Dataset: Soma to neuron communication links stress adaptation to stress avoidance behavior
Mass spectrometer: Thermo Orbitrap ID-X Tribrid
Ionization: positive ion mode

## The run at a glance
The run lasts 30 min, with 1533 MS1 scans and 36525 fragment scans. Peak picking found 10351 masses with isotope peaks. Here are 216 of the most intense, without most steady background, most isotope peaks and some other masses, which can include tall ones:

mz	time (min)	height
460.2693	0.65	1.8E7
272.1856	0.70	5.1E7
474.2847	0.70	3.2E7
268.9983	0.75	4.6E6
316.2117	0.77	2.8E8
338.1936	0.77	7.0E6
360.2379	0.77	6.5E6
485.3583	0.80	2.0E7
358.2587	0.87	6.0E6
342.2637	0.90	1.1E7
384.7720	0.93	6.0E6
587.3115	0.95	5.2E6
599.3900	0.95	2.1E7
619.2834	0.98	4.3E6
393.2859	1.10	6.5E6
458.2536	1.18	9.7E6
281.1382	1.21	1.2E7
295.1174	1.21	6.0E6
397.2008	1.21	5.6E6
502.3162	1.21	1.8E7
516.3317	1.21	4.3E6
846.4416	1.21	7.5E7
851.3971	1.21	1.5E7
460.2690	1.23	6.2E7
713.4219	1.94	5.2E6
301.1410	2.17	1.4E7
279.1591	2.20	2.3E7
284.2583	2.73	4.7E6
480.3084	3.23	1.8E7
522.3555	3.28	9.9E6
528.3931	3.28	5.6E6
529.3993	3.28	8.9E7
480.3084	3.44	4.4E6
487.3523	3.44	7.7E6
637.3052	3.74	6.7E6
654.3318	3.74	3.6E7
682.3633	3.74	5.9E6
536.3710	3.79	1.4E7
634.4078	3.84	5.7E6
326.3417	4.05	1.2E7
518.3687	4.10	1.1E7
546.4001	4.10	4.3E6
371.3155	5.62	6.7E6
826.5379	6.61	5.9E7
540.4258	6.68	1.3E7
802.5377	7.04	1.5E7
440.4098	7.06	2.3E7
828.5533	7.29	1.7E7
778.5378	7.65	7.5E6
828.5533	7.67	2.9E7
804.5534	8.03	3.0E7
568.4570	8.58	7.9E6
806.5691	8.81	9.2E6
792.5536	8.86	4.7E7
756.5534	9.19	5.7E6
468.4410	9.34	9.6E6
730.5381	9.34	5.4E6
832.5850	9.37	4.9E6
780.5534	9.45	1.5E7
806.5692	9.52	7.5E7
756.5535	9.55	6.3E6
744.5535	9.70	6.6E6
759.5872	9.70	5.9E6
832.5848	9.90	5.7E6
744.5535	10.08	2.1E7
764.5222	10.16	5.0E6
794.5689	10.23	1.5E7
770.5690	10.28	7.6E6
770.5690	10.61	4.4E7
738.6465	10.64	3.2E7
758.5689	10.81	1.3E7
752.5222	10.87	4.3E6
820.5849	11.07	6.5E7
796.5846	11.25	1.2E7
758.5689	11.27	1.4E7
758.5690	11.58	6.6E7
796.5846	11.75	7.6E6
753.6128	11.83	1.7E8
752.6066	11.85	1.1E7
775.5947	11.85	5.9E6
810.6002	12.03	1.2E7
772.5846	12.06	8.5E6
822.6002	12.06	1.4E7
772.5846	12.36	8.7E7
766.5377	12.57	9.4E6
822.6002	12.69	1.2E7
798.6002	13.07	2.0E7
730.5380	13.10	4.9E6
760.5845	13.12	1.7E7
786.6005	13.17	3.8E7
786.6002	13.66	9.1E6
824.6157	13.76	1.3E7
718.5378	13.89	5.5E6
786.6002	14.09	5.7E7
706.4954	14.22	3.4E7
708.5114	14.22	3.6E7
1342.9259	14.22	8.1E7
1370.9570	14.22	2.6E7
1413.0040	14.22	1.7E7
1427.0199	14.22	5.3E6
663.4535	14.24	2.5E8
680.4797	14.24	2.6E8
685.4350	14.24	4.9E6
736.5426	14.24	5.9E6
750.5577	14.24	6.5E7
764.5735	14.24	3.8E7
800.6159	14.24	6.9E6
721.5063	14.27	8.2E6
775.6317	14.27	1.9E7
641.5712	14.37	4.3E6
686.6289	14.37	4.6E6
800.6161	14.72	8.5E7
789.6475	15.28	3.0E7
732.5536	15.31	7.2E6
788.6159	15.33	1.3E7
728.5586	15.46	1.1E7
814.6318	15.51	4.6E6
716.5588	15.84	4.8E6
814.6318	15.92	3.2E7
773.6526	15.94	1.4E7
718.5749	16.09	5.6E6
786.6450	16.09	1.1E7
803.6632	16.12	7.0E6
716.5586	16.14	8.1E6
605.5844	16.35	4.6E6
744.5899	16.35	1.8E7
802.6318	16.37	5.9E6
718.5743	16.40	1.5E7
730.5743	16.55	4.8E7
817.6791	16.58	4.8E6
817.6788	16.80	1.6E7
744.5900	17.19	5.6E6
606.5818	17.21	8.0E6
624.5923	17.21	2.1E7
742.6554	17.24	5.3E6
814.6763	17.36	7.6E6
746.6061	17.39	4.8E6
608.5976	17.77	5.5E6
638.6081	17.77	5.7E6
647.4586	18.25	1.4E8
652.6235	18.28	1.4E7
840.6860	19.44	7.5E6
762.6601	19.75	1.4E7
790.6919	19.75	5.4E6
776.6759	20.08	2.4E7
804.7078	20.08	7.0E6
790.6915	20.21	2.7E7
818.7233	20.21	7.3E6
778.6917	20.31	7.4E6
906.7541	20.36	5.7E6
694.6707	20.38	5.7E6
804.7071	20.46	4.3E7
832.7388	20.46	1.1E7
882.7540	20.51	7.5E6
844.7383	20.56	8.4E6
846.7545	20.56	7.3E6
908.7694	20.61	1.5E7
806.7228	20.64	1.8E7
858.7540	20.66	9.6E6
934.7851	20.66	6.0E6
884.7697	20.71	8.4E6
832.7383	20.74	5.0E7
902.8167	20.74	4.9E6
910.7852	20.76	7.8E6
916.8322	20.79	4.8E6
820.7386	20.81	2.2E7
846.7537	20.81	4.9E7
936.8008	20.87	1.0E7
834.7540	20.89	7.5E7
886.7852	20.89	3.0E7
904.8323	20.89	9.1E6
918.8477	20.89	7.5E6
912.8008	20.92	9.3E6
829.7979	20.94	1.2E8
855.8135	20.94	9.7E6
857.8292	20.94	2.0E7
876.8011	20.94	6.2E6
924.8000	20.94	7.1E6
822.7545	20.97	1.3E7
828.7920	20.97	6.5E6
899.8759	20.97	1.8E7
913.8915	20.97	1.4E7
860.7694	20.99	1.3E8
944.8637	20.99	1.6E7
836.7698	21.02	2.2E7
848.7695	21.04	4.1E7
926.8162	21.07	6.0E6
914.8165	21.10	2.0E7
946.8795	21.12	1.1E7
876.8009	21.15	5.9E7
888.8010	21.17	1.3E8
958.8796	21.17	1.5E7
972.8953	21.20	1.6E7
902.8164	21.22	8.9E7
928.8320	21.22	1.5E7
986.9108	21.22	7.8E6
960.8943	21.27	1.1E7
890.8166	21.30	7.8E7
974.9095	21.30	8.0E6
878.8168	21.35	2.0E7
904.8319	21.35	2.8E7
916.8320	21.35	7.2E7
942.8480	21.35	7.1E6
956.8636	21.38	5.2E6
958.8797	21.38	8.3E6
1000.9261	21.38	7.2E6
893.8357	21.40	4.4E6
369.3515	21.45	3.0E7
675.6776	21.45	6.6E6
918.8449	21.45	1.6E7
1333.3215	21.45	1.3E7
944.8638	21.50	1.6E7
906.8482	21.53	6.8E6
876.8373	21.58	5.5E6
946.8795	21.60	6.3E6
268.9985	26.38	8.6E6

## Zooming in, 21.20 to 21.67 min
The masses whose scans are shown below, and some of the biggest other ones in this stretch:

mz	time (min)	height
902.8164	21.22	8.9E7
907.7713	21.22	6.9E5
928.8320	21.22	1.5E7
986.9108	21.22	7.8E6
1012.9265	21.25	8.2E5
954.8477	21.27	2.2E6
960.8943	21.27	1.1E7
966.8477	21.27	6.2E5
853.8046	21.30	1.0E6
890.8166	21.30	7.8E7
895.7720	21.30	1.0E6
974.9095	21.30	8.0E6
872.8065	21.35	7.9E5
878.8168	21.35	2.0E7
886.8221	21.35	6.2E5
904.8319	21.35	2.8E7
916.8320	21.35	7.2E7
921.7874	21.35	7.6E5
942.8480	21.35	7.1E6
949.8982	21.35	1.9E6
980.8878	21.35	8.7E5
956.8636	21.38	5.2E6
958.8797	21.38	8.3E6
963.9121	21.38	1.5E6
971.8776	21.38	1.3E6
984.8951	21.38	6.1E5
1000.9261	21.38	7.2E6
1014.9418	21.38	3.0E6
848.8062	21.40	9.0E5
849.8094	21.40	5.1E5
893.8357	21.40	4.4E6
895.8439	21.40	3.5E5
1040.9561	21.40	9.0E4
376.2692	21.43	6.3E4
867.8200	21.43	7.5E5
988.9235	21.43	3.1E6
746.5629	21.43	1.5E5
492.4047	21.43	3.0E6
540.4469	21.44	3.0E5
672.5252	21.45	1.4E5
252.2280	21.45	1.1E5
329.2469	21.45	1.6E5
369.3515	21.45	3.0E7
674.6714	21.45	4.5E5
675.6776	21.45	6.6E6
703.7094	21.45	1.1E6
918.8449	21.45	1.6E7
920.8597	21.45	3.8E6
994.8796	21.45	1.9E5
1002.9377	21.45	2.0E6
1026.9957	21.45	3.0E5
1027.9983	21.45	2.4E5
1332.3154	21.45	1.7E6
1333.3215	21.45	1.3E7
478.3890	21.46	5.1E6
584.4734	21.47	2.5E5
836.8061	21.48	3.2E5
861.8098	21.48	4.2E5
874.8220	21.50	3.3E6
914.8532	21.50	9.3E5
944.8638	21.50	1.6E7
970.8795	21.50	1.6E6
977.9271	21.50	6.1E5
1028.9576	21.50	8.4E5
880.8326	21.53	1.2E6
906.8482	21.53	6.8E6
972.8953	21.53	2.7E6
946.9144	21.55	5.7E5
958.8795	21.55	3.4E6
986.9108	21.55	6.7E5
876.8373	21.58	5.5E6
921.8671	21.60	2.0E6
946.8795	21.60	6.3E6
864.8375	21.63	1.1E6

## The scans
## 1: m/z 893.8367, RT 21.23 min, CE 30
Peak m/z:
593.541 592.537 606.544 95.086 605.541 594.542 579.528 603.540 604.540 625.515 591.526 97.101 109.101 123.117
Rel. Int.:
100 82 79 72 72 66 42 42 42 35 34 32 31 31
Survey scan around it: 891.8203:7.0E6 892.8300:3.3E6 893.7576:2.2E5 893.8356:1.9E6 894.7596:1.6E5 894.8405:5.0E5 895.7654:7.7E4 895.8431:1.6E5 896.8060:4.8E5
Composition C56H110NO6+; not identified further. What was isolated is the M+1 isotope of that ion.

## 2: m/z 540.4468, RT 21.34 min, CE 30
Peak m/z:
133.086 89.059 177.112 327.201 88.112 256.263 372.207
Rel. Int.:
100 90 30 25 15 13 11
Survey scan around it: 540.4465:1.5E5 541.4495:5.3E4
[M+NH4]+ of C28H58O8; a weak lead is CCCCCCCCCCCCCCOCCOCCOCCOCCOCCOCCOCCO or something close to it. Class: Organooxygen compounds.
Annotated peaks: m/z 256.263 C16H34NO+; m/z 327.201 C14H31O8+

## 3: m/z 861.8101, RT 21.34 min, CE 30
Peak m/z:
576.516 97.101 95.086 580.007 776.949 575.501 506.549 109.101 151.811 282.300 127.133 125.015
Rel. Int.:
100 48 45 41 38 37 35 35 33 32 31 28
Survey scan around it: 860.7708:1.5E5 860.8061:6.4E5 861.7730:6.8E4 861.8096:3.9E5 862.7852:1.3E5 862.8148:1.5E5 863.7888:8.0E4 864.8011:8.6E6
Ion formula probably C55H106NO5+. What was isolated is the M+1 isotope of that ion.

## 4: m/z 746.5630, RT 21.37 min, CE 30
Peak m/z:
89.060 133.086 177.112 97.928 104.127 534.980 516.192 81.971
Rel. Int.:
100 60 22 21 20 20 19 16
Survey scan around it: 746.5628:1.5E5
[M+NH4]+ of C37H76O13; a weak lead is CCCCCCCCCCCCCOCCOCCOCCOCCOCCOCCOCCOCCOCCOCCOCCOCCO or something close to it. Class: Organooxygen compounds.
Annotated peaks: m/z 89.060 C4H9O2+; m/z 133.086 C6H13O3+; m/z 177.112 C8H17O4+
Possible structures for C37H76O13 [M+NH4]+ (probability): CCCCCCCCCCCCCOCCOCCOCCOCCOCCOCCOCCOCCOCCOCCOCCOCCO: 0.30; CC(C)CCCCCCCCCCOCCOCCOCCOCCOCCOCCOCCOCCOCCOCCOCCOCCO: 0.03; something else: 0.67

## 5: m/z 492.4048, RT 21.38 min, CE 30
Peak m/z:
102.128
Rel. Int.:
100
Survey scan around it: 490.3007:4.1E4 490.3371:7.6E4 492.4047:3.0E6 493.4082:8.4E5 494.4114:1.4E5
Ion formula probably C30H54NO4+.
Annotated peaks: m/z 102.128 C6H16N+

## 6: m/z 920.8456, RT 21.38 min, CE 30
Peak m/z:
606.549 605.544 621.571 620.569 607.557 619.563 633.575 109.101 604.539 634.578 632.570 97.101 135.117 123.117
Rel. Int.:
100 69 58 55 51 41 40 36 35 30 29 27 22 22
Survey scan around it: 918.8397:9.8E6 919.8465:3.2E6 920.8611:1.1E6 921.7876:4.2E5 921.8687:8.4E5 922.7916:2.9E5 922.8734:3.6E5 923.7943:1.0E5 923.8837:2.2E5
By mass alone: 135.117 C10H15+, 123.117 C9H15+, 109.101 C8H13+, 97.101 C7H13+.

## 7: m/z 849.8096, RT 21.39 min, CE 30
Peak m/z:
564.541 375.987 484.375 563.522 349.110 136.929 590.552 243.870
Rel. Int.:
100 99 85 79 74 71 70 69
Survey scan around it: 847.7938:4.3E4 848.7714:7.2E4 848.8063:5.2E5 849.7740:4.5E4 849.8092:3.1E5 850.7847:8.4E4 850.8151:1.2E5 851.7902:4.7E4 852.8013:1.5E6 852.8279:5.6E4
Ion formula probably C54H106NO5+. What was isolated is the M+1 isotope of that ion.

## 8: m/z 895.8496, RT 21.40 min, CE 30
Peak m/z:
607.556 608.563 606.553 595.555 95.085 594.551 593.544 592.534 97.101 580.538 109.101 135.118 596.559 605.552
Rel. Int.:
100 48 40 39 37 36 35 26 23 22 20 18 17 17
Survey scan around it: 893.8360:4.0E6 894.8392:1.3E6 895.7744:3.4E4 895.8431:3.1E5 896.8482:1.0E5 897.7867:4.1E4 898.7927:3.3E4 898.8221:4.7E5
Composition C56H112NO6+; not identified further. What was isolated is the M+1 isotope of that ion.

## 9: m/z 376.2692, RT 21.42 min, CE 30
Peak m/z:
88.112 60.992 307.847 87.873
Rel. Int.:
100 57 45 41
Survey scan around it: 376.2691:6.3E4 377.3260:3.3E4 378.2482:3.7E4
Ion formula probably C19H38NO6+.
Annotated peaks: m/z 60.992 CHO3+; m/z 88.112 C5H14N+

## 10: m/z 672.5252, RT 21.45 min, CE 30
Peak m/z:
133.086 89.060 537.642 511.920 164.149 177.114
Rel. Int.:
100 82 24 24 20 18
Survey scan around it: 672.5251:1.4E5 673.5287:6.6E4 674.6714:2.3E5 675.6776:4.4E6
[M+NH4]+ of C34H70O11; a weak lead is CCCCCCCCCCCCCCOCCOCCOCCOCCOCCOCCOCCOCCOCCOCCO or something close to it. Class: Organooxygen compounds.
Annotated peaks: m/z 89.060 C4H9O2+; m/z 133.086 C6H13O3+; m/z 177.114 C11H15NO+•

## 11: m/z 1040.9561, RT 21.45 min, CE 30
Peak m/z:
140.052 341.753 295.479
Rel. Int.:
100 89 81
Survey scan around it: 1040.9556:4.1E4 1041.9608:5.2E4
Ion formula probably C67H126NO6+. A better scan would help confirm this. Much of the strong signal is not assigned to this ion.

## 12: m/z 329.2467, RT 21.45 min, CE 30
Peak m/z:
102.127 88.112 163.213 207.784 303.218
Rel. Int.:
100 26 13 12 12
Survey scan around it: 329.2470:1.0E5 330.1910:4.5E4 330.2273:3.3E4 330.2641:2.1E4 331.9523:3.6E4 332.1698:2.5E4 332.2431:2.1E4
By mass alone: 102.127 C6H16N+, 88.112 C5H14N+. Tentative formulas, best first: C17H34ClN4+ 0.12.

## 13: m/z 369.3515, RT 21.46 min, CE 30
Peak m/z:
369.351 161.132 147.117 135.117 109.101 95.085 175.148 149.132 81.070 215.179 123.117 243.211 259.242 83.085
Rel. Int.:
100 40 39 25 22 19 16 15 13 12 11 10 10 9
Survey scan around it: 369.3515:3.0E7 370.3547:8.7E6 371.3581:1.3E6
Composition C27H45+; not identified further. Class: Steroids and steroid derivatives.
Annotated peaks: m/z 81.070 C6H9+; m/z 83.085 C6H11+; m/z 95.085 C7H11+; m/z 109.101 C8H13+; m/z 123.117 C9H15+; m/z 135.117 C10H15+; m/z 147.117 C11H15+; m/z 149.132 C11H17+; m/z 161.132 C12H17+; m/z 175.148 C13H19+; m/z 215.179 C16H23+; m/z 243.211 C18H27+; m/z 259.242 C19H31+; m/z 369.351 C27H45+ precursor

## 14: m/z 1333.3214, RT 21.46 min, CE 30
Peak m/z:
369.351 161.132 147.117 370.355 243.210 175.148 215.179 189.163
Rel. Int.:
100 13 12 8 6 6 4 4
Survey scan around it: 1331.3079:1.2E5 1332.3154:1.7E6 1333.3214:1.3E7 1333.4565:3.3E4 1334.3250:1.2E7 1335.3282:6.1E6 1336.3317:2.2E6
By mass alone: 161.132 C12H17+, 147.117 C11H15+.

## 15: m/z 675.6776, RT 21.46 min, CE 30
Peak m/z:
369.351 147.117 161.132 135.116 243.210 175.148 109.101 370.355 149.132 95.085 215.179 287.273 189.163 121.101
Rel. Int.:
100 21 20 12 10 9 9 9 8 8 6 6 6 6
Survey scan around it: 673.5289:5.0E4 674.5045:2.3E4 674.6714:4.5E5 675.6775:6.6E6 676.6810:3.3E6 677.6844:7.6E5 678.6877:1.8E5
By mass alone: 161.132 C12H17+, 149.132 C11H17+, 147.117 C11H15+, 135.116 C10H15+, 121.101 C9H13+, 109.101 C8H13+, 95.085 C7H11+. Tentative formulas, best first: C44H87N2O2+ 0.44.

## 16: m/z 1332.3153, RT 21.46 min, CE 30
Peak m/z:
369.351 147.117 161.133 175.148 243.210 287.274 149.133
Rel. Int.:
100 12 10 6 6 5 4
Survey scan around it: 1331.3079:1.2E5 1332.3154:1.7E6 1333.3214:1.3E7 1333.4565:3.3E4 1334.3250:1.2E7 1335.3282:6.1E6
By mass alone: 161.133 C12H17+, 147.117 C11H15+.

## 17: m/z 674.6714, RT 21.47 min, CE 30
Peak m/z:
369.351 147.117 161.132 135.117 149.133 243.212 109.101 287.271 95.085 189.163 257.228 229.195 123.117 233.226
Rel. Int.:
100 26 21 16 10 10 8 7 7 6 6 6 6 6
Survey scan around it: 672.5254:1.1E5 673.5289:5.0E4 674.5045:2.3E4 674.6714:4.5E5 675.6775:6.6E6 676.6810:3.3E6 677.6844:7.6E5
By mass alone: 161.132 C12H17+, 147.117 C11H15+, 135.117 C10H15+, 123.117 C9H15+, 109.101 C8H13+, 95.085 C7H11+.

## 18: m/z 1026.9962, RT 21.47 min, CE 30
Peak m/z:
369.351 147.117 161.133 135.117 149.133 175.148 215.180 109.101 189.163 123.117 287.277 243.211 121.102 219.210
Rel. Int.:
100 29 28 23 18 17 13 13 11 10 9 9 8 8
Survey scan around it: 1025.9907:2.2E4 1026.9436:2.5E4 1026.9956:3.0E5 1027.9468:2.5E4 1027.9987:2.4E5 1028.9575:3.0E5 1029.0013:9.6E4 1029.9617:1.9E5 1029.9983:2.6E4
By mass alone: 161.133 C12H17+, 123.117 C9H15+, 109.101 C8H13+.

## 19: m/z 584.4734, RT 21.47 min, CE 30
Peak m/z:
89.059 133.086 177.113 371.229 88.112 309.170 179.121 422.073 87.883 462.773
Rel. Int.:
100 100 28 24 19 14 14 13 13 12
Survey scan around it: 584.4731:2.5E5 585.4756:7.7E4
[M+NH4]+ of C30H62O9; a weak lead is CCCCCCCCCCCCCCOCCOCCOCCOCCOCCOCCOCCOCCO or something close to it. Class: Organooxygen compounds.
Annotated peaks: m/z 89.059 C4H9O2+; m/z 133.086 C6H13O3+

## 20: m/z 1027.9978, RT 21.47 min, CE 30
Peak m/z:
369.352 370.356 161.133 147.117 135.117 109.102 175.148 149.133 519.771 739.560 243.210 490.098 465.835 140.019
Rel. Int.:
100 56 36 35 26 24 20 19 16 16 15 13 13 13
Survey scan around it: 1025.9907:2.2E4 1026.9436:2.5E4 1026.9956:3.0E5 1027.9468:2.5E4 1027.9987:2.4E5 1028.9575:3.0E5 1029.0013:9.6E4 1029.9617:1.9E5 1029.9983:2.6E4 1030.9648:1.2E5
By mass alone: 161.133 C12H17+, 149.133 C11H17+, 135.117 C10H15+.

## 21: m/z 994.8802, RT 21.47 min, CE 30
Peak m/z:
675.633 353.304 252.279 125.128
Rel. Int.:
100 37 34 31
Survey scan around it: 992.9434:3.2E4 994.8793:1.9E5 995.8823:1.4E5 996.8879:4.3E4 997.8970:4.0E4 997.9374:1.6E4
Ion formula probably C64H116NO6+.

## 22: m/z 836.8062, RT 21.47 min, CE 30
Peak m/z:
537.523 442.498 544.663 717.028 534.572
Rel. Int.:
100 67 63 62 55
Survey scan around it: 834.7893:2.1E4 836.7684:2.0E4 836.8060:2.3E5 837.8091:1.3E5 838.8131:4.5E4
Composition C53H106NO5+; not identified further.

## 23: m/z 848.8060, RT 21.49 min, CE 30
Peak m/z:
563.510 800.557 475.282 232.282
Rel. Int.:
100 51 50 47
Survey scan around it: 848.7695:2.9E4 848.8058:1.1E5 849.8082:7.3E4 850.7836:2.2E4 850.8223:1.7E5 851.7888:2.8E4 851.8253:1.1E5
Ion formula probably C54H106NO5+. A better scan would help confirm this. Much of the strong signal is not assigned to this ion.

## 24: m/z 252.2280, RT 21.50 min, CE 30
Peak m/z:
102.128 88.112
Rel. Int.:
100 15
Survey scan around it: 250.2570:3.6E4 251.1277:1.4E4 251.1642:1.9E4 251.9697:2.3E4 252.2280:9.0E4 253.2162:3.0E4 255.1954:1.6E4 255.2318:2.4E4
By mass alone: 102.128 C6H16N+, 88.112 C5H14N+.

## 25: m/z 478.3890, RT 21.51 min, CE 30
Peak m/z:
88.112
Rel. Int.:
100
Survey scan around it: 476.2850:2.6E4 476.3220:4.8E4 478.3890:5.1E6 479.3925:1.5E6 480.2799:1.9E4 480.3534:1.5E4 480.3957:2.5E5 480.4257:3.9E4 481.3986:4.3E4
Composition C29H52NO4+; not identified further. Class: Steroids and steroid derivatives.
Annotated peaks: m/z 88.112 C5H14N+

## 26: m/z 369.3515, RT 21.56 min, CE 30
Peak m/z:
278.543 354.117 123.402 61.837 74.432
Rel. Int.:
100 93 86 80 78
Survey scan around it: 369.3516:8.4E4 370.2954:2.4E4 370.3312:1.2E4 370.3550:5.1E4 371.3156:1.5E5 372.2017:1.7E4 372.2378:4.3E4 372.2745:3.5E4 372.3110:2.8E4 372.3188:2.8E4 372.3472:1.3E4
Composition C27H45+; not identified further. A better scan would help confirm this. Much of the strong signal is not assigned to this ion.

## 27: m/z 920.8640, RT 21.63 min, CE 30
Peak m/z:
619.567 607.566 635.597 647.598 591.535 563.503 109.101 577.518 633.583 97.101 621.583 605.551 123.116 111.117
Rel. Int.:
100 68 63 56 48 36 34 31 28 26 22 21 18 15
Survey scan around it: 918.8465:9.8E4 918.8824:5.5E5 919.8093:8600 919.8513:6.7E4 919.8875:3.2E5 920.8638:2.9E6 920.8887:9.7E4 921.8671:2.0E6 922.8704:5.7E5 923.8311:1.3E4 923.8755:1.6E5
[M+NH4]+ of TG 55:1, C58H110O6 (rule-based lipid annotation). Sum composition; the individual chains are not resolved.
Annotated peaks: m/z 97.101 C7H13+; m/z 109.101 C8H13+; m/z 111.117 C8H15+; m/z 123.116 C9H15+; m/z 563.503 C36H67O4+; m/z 577.518 C37H69O4+; m/z 591.535 C38H71O4+; m/z 605.551 C39H73O4+; m/z 607.566 C39H75O4+; m/z 619.567 C40H75O4+; m/z 635.597 C41H79O4+; m/z 647.598 C42H79O4+

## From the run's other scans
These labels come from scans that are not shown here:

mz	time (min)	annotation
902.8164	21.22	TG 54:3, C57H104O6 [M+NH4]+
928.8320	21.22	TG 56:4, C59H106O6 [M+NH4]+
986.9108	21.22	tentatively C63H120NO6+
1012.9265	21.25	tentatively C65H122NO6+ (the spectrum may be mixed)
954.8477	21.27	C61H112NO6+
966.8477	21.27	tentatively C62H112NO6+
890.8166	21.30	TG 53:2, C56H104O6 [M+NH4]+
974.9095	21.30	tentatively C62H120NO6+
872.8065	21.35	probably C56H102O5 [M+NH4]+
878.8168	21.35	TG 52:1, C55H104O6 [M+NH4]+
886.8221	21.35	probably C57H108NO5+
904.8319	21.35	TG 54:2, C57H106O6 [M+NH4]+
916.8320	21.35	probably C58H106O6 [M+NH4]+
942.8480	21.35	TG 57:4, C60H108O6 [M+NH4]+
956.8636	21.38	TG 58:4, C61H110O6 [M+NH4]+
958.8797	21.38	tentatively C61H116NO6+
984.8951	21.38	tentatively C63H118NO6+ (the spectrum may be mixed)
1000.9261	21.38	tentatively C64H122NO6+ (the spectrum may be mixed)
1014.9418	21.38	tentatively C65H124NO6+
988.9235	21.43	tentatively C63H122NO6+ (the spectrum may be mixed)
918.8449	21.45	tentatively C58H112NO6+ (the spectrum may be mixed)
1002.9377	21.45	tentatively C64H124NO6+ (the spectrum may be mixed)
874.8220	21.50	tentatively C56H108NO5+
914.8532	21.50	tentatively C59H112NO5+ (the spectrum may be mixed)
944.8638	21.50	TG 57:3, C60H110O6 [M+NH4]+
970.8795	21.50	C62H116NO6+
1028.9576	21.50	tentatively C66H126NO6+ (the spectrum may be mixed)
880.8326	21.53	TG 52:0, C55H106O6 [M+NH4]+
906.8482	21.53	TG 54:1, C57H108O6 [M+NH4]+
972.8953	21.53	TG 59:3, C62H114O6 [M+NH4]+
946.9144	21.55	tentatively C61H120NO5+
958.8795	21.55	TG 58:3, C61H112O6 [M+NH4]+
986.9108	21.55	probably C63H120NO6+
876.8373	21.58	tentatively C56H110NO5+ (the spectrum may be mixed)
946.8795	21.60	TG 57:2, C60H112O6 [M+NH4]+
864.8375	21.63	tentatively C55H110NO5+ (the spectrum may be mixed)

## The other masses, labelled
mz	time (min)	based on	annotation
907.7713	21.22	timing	probably [M+Na]+ of the molecule that gives 902.8164 (TG 54:3)
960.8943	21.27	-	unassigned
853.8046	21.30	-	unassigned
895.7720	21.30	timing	probably [M+Na]+ of the molecule that gives 890.8166 (TG 53:2)
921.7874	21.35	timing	probably [M+Na]+ of the molecule that gives 916.8320 (C58H106O6)
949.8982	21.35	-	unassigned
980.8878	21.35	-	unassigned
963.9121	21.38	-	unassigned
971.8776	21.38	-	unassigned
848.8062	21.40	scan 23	tentatively C54H106NO5+ (the spectrum may be mixed)
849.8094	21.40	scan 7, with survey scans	probably an isotope peak of 848.8062
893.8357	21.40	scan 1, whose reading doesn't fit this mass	unassigned
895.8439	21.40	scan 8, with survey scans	probably an isotope peak of 893.8357
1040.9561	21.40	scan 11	tentatively C67H126NO6+ (the spectrum may be mixed)
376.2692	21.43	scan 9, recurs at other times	tentatively C19H38NO6+ (perhaps background, or a peak's tail)
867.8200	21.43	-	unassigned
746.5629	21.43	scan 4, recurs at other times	tentatively CCCCCCCCCCCCCOCCOCCOCCOCCOCCOCCOCCOCCOCCOCCOCCOCCO or an isomer, C37H76O13 [M+NH4]+, usually a lab contaminant (perhaps background, or a peak's tail)
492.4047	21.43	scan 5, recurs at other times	tentatively C30H54NO4+ (perhaps background, or a peak's tail)
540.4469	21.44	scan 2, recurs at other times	tentatively CCCCCCCCCCCCCCOCCOCCOCCOCCOCCOCCOCCO or an isomer, C28H58O8 [M+NH4]+, usually a lab contaminant (perhaps background, or a peak's tail)
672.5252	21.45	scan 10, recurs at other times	tentatively CCCCCCCCCCCCCCOCCOCCOCCOCCOCCOCCOCCOCCOCCOCCO or an isomer, C34H70O11 [M+NH4]+, usually a lab contaminant (perhaps background, or a peak's tail)
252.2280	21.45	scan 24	unassigned
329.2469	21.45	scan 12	unassigned
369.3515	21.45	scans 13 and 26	C27H45+
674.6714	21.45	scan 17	unassigned
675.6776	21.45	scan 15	unassigned
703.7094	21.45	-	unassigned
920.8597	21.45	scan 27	TG 55:1, C58H110O6 [M+NH4]+
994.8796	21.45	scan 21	tentatively C64H116NO6+
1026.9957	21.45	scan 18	unassigned
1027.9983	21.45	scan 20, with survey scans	probably an isotope peak of 1026.9957
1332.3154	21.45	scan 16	unassigned
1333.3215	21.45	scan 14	unassigned
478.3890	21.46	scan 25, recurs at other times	C29H52NO4+ (perhaps background, or a peak's tail)
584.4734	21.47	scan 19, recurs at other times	tentatively CCCCCCCCCCCCCCOCCOCCOCCOCCOCCOCCOCCOCCO or an isomer, C30H62O9 [M+NH4]+, usually a lab contaminant (perhaps background, or a peak's tail)
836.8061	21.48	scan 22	probably C53H106NO5+
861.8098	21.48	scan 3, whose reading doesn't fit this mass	unassigned
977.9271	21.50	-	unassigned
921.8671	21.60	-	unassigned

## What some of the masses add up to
- At 21.22 min, 2 masses probably come from one molecule, TG 54:3 (C57H104O6): 902.8164 [M+NH4]+ and 907.7713 [M+Na]+.
- At 21.30 min, 2 masses probably come from one molecule, TG 53:2 (C56H104O6): 890.8166 [M+NH4]+ and 895.7720 [M+Na]+.
- At 21.35 min, 2 masses probably come from one molecule, C58H106O6: 916.8320 [M+NH4]+ and 921.7874 [M+Na]+.